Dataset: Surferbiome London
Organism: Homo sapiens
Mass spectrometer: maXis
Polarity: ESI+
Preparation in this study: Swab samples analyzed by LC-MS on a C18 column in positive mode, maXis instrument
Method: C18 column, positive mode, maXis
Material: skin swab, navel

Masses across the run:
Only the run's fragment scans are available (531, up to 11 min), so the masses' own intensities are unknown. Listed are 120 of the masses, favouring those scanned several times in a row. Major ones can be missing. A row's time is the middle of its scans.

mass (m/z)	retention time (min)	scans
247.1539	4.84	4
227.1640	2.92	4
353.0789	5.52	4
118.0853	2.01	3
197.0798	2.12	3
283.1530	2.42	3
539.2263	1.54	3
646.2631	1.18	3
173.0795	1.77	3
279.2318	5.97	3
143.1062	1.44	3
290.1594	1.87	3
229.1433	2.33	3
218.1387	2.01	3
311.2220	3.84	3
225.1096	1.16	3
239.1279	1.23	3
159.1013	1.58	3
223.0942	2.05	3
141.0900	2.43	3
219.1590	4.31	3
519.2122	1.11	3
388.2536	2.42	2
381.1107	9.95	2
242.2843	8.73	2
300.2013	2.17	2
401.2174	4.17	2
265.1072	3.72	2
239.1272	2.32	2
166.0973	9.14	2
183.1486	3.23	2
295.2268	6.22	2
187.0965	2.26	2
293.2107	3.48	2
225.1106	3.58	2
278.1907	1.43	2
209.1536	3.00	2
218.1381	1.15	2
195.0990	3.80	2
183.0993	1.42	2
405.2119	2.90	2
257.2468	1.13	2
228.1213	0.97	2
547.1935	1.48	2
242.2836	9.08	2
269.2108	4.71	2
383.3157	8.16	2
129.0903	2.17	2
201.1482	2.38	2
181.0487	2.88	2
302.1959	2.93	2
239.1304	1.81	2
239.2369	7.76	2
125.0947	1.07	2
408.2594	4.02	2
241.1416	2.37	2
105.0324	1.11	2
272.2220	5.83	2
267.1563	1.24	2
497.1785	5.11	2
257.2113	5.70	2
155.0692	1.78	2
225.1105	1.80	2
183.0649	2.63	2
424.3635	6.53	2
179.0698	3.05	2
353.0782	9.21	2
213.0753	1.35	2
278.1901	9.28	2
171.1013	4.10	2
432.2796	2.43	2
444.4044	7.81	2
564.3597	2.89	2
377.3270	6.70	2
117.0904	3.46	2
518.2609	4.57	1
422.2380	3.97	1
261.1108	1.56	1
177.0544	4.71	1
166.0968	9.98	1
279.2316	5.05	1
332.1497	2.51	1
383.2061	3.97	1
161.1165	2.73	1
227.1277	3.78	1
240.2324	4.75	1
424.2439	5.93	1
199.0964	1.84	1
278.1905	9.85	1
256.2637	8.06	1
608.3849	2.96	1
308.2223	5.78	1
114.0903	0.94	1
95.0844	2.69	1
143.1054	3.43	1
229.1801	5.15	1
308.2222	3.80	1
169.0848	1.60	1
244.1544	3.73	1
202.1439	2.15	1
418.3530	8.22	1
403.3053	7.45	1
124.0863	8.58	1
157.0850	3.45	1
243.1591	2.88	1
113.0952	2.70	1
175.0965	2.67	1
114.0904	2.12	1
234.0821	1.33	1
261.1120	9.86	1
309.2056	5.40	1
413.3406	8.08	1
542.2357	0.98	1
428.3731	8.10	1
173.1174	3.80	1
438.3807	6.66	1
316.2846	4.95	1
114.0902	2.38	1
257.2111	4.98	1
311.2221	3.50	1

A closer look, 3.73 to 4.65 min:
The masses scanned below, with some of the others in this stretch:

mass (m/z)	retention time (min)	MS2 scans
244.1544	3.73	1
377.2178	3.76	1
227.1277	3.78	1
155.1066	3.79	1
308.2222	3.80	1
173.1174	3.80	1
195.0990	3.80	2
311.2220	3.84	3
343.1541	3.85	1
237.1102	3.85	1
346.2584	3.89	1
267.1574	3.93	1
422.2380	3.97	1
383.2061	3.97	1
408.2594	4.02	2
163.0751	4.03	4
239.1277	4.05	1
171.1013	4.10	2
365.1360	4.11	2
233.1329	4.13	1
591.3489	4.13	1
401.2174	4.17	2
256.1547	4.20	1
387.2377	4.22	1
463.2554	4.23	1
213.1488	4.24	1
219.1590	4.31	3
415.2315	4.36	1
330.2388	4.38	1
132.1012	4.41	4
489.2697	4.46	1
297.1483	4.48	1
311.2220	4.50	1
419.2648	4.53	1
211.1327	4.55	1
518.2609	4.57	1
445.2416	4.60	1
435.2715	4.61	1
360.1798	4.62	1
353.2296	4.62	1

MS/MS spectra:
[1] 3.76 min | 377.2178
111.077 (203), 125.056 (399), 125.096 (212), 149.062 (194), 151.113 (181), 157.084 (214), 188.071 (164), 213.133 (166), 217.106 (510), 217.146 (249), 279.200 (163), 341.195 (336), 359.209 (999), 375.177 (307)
Neutral losses: 2 H2O to 341.195.

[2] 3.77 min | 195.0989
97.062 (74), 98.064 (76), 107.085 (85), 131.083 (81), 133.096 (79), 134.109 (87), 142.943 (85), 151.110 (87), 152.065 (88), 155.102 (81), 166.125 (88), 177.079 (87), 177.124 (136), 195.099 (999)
Ion formula probably C9H16NaO3+. This ion alone may not settle the call.

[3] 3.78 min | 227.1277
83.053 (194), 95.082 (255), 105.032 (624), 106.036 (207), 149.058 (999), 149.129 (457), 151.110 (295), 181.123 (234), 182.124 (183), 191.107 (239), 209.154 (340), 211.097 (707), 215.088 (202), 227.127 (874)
Ion formula probably C12H19O4+. Much of the strong signal is not assigned to this ion.

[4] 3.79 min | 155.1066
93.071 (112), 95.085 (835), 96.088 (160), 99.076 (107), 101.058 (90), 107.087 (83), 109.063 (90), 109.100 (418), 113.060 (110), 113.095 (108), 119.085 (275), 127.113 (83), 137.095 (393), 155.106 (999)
Composition C9H15O2+; not identified further. May be an in-source fragment. Estimated probability 1.00.
Assigned peaks: 155.106 C9H15O2+ precursor | 137.095 C9H13O+ (H2O lost) | 119.085 C9H11+ (2 H2O lost) | 113.095 C7H13O+ (C2H2O lost) | 113.060 C6H9O2+ (C3H6 lost) | 109.100 C8H13+ (CH2O2 lost) | 101.058 C5H9O2+ (C4H6 lost) | 95.085 C7H11+ (C2H4O2 lost)

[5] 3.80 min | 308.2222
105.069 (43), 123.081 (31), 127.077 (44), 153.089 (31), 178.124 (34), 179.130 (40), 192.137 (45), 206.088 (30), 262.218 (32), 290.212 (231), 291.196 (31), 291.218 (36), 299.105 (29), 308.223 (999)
Tentative formulas, best first: C18H30NO3+ 0.95. The first would be C18H29NO3 as [M+H]+. Under C18H30NO3+: fragment formulas: 291.196 C18H27O3+, 290.212 C18H28NO2+, 192.137 C12H18NO+, 123.081 C8H11O+, 105.069 C8H9+.

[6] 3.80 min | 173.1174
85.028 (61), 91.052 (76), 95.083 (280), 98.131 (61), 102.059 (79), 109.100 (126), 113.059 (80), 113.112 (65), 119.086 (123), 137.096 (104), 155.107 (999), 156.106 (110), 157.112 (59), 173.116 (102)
Ion C9H17O3+, likely [M+H]+ of C9H16O3; structure open. A better scan would help confirm this. Estimated probability 0.93.
Assigned peaks: 173.116 C9H17O3+ precursor | 155.107 C9H15O2+ (H2O lost) | 137.096 C9H13O+ (2 H2O lost) | 113.059 C6H9O2+ (C3H8O lost) | 109.100 C8H13+ (CH2O2 + H2O lost) | 85.028 C4H5O2+ (C5H12O lost)
Possible structures for C9H16O3 [M+H]+ (probability): Hexacyclonate, O=C(O)CC1(CO)CCCCC1, p=22% | 6-(2-hydroxybutyl)oxan-2-one, CCC(O)CC1CCCC(=O)O1, p=8% | FA 9:1+1O, O=CCCCCCCCC(=O)O, p=7% | 8-oxo-nonanoic acid, CC(=O)CCCCCCC(=O)O, p=6% | something else, p=57%

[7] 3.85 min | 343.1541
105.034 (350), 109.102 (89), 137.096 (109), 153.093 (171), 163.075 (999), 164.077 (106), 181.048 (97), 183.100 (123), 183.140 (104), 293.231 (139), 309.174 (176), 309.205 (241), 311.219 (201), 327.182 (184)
[M+H]+ of C20H22O5; a weak lead is Di(propylene glycol) dibenzoate, CC(COCC(C)OC(=O)c1ccccc1)OC(=O)c1ccccc1 or something close to it.

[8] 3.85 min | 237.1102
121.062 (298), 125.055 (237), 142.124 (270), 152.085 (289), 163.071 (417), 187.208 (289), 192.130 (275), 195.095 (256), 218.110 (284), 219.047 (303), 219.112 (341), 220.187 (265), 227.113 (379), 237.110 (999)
Ion formula probably C11H18NaO4+. This ion alone may not settle the call. Much of the strong signal is not assigned to this ion.

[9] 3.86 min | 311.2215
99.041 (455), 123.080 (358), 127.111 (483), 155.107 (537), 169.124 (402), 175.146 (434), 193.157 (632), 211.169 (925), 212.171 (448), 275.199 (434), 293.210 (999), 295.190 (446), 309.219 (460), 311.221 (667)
Composition C18H31O4+; not identified further. Estimated probability 0.99.
Assigned peaks: 311.221 C18H31O4+ precursor | 295.190 C17H27O4+ (CH4 lost) | 293.210 C18H29O3+ (H2O lost) | 275.199 C18H27O2+ (2 H2O lost) | 211.169 C13H23O2+ (C5H8O2 lost) | 193.157 C13H21O+ (C5H10O3 lost) | 155.107 C9H15O2+ (C9H16O2 lost) | 127.111 C8H15O+ (C10H16O3 lost) | 123.080 C8H11O+ (C10H20O3 lost)

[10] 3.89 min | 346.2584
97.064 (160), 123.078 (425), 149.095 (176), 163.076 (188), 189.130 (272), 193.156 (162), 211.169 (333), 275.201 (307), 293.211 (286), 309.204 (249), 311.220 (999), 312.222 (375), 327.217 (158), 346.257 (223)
Composition C18H36NO5+; not identified further. A better scan would help confirm this.

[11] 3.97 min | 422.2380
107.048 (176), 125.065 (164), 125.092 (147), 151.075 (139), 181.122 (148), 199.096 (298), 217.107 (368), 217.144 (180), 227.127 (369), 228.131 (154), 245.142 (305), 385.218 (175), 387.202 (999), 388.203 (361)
Ion formula probably C19H36NO9+. This ion alone may not settle the call. Estimated probability 0.77.
Assigned peaks: 387.202 C19H31O8+ (H2O + NH3 lost) | 227.127 C12H19O4+ (C7H17NO5 lost) | 217.144 C11H21O4+ | 217.107 C10H17O5+ | 199.096 C10H15O4+ | 181.122 C11H17O2+ | 151.075 C9H11O2+ | 107.048 C7H7O+

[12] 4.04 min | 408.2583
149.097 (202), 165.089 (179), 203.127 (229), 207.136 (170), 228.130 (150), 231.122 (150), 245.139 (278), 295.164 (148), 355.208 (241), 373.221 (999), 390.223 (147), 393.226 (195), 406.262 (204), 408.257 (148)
Ion formula probably C20H36F2NO5+. A better scan would help confirm this.

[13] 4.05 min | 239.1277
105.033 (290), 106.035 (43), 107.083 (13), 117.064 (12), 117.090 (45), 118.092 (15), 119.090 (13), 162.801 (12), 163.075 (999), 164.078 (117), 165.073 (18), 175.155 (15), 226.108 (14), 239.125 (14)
Ion C13H19O4+, likely [M+H]+ of C13H18O4; structure open. Estimated probability 0.93. Class: Benzene and substituted derivatives. A better scan would help confirm this.
Assigned peaks: 239.125 C13H19O4+ precursor | 163.075 C10H11O2+ (C3H8O2 lost) | 117.090 C6H13O2+ (C7H6O2 lost) | 105.033 C7H5O+ (C6H14O3 lost)
Possible structures for C13H18O4 [M+H]+ (probability): 1-(2-hydroxypropoxy)propan-2-yl benzoate, CC(O)COCC(C)OC(=O)c1ccccc1, p=17% | 1-(1-hydroxypropan-2-yloxy)propan-2-yl benzoate, CC(CO)OCC(C)OC(=O)c1ccccc1, p=8% | 2-(2-hydroxypropoxy)propyl benzoate, CC(O)COC(C)COC(=O)c1ccccc1, p=8% | 3-(3-hydroxypropoxy)propyl benzoate, O=C(OCCCOCCCO)c1ccccc1, p=5% | 2-(1-hydroxypropan-2-yloxy)propyl benzoate, CC(CO)OC(C)COC(=O)c1ccccc1, p=4% | something else, p=58%

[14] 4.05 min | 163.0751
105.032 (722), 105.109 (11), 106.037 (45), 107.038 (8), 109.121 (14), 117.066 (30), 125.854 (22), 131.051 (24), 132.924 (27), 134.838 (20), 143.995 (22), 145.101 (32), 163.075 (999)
Ion C10H11O2+, likely [M+H]+ of C10H10O2; structure open. A better scan would help confirm this. Estimated probability 0.77.
Assigned peaks: 163.075 C10H11O2+ precursor | 105.032 C7H5O+ (C3H6O lost)
Possible structures for C10H10O2 [M+H]+ (probability): Benzoylacetone, CC(=O)CC(=O)c1ccccc1, p=48% | Allyl benzoate, C=CCOC(=O)c1ccccc1, p=9% | something else, p=43%

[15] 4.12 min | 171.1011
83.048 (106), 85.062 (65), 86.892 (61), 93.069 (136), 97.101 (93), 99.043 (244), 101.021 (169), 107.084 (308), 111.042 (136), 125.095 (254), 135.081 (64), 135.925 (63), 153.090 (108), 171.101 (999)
Ion C9H15O3+, likely [M+H]+ of C9H14O3; structure open. Estimated probability 0.92.
Assigned peaks: 171.101 C9H15O3+ precursor | 153.090 C9H13O2+ (H2O lost) | 125.095 C8H13O+ (CH2O2 lost) | 107.084 C8H11+ (CH2O2 + H2O lost) | 99.043 C5H7O2+ (C4H8O lost) | 97.101 C7H13+ (C2H2O3 lost) | 93.069 C7H9+ (C2H6O3 lost) | 83.048 C5H7O+ (C4H8O2 lost)

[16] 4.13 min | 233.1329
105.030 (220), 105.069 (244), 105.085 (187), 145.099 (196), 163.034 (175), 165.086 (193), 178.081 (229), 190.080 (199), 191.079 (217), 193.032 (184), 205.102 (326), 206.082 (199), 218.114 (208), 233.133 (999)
Ion formula probably C18H17+. This spectrum alone may not be enough to confirm it.

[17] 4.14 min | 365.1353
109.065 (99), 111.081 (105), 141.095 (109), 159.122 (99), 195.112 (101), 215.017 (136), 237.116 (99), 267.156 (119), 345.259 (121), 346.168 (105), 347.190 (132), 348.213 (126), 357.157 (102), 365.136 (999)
Ion formula probably C20H22NaO5+. This ion alone may not settle the call.

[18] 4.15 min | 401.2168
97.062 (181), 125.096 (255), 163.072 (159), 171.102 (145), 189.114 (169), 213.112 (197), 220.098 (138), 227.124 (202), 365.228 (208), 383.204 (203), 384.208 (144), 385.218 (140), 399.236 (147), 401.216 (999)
Ion formula probably C20H33O8+. Much of the strong signal is not assigned to this ion.

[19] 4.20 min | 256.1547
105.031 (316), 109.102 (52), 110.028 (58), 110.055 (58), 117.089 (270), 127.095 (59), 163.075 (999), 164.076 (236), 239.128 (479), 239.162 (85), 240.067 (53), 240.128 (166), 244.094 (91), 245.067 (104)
Ion formula probably C13H22NO4+. A better scan would help confirm this. Estimated probability 0.85.
Assigned peaks: 239.128 C13H19O4+ (NH3 lost) | 163.075 C10H11O2+

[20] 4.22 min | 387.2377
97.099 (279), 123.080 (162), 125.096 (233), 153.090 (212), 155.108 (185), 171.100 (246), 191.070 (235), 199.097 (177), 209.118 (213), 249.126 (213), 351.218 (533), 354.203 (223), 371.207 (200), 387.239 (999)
Fragments with one fitting formula: 125.096 C8H13O+.

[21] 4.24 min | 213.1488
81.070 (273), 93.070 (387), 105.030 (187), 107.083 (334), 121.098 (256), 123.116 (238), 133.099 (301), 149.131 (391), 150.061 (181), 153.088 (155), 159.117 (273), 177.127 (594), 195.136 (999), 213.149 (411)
Composition C12H21O3+; not identified further. Much of the strong signal is not assigned to this ion.

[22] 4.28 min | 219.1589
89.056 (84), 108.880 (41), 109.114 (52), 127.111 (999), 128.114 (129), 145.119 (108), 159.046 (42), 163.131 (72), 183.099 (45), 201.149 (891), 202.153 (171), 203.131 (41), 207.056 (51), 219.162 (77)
Composition C11H23O4+; not identified further. A better scan would help confirm this.

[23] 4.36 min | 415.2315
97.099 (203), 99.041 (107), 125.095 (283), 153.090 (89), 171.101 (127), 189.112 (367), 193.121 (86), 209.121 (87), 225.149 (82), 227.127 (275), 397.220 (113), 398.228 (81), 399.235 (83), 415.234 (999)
Neutral losses: H2O to 397.220. Fragments with one fitting formula: 171.101 C9H15O3+.

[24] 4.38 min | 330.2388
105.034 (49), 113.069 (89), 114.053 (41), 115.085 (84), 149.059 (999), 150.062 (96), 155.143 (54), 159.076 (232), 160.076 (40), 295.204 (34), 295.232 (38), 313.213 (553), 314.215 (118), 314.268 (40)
Ion C16H32N3O4+, likely [M+H]+ of C16H31N3O4; structure open. Estimated probability 0.83.
Assigned peaks: 313.213 C16H29N2O4+ (NH3 lost) | 159.076 C6H11N2O3+ (C10H21NO lost) | 155.143 C10H19O+ (C6H13N3O3 lost) | 149.059 C9H9O2+

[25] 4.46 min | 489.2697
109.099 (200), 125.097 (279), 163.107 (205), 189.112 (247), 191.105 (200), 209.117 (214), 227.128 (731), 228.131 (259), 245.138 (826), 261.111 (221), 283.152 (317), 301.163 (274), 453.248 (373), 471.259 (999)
Ion formula probably C24H41O10+. Estimated probability 0.55.
Assigned peaks: 471.259 C24H39O9+ (H2O lost) | 453.248 C24H37O8+ (2 H2O lost) | 301.163 C15H25O6+ (C9H16O4 lost) | 283.152 C15H23O5+ | 261.111 C15H17O4+ | 245.138 C12H21O5+ | 227.128 C12H19O4+ | 209.117 C12H17O3+ | 191.105 C12H15O2+ | 189.112 C9H17O4+

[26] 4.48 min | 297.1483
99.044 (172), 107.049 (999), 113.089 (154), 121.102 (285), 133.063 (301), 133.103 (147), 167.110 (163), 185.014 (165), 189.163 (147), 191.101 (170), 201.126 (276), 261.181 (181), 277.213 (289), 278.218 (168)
Ion formula probably C19H21O3+. Much of the strong signal is not assigned to this ion.

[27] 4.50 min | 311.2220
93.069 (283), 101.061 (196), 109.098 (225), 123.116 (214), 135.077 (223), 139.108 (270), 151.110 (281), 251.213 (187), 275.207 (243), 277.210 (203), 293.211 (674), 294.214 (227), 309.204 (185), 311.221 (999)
Ion C18H31O4+, likely [M+H]+ of C18H30O4; structure open. Much of the strong signal is not assigned to this ion.

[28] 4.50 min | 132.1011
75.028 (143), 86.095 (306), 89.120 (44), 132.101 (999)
Ion C6H14NO2+, likely [M+H]+ of C6H13NO2; structure open. Estimated probability 0.90. Class: Carboxylic acids and derivatives. A better scan would help confirm this.
Assigned peaks: 132.101 C6H14NO2+ precursor | 86.095 C5H12N+ (CH2O2 lost)
Possible structures for C6H13NO2 [M+H]+ (probability): 2-(propylamino)propanoic acid, CCCNC(C)C(=O)O, p=9% | Leucine, CC(C)CC(N)C(=O)O, p=8% | something else, p=83%

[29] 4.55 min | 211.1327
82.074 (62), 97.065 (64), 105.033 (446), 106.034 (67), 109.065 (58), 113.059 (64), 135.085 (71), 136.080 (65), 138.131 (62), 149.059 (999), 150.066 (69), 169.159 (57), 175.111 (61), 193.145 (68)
Composition C12H19O3+; not identified further. Estimated probability 0.97.
Assigned peaks: 175.111 C12H15O+ (2 H2O lost) | 149.059 C9H9O2+ | 113.059 C6H9O2+ (C6H10O lost) | 109.065 C7H9O+ (C5H10O2 lost) | 105.033 C7H5O+ | 97.065 C6H9O+ (C6H10O2 lost)

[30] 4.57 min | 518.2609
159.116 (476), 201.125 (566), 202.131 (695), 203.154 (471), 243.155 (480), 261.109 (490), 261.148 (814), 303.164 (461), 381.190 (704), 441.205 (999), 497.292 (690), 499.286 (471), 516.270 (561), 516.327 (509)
Ion formula probably C24H40NO11+. This ion alone may not settle the call.

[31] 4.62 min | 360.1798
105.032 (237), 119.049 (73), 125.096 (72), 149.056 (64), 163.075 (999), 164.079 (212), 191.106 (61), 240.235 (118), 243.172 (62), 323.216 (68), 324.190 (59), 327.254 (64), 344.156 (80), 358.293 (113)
Composition C20H26NO5+; not identified further. Estimated probability 0.93.
Assigned peaks: 243.172 C17H23O+ (C3H3NO4 lost) | 191.106 C12H15O2+ (C8H11NO3 lost) | 163.075 C10H11O2+ (C10H15NO3 lost) | 125.096 C8H13O+ | 119.049 C8H7O+

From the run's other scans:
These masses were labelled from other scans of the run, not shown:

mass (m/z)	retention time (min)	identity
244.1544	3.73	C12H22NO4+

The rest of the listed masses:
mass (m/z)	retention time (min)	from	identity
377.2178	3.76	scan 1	no label
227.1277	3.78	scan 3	tentatively C12H19O4+ (the spectrum may be mixed)
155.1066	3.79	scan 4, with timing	probably [M+H-H2O]+ of the molecule that gives 173.1174 (C9H16O3)
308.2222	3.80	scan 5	no label
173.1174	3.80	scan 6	probably C9H16O3 [M+H]+
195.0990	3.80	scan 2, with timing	probably [M+Na]+ of the molecule that gives 173.1174 (C9H16O3)
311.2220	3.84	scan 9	C18H31O4+
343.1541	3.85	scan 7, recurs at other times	tentatively Di(propylene glycol) dibenzoate or an isomer, C20H22O5 [M+H]+, usually a lab contaminant (perhaps background, or a peak's tail)
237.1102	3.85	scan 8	tentatively C11H18NaO4+ (the spectrum may be mixed)
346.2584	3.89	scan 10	probably C18H36NO5+
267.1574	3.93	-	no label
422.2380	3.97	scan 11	tentatively C19H36NO9+
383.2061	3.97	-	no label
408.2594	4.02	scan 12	tentatively C20H36F2NO5+
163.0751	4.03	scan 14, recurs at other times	probably C10H10O2 [M+H]+ (perhaps background, or a peak's tail)
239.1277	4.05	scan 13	probably C13H18O4 [M+H]+
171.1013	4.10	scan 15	probably C9H14O3 [M+H]+
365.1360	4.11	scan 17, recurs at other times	tentatively C20H22NaO5+ (perhaps background, or a peak's tail)
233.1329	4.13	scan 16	tentatively C18H17+
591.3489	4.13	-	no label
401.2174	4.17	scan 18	tentatively C20H33O8+ (the spectrum may be mixed)
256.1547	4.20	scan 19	tentatively C13H22NO4+
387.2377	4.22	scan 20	no label
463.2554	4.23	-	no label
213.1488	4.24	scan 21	probably C12H21O3+ (the spectrum may be mixed)
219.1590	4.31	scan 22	probably C11H23O4+
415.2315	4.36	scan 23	no label
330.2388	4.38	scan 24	probably C16H31N3O4 [M+H]+
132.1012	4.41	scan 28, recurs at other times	probably C6H13NO2 [M+H]+ (perhaps background, or a peak's tail)
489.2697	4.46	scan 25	tentatively C24H41O10+
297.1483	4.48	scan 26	tentatively C19H21O3+ (the spectrum may be mixed)
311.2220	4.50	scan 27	probably C18H30O4 [M+H]+ (the spectrum may be mixed)
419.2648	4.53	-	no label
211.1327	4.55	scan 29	C12H19O3+
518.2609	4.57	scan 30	tentatively C24H40NO11+
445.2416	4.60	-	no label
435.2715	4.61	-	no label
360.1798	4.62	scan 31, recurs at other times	C20H26NO5+ (perhaps background, or a peak's tail)
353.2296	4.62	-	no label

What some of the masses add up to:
- At 3.80 min, 3 masses probably come from one molecule, C9H16O3: 173.1174 [M+H]+, 195.0990 [M+Na]+ and 155.1066 [M+H-H2O]+.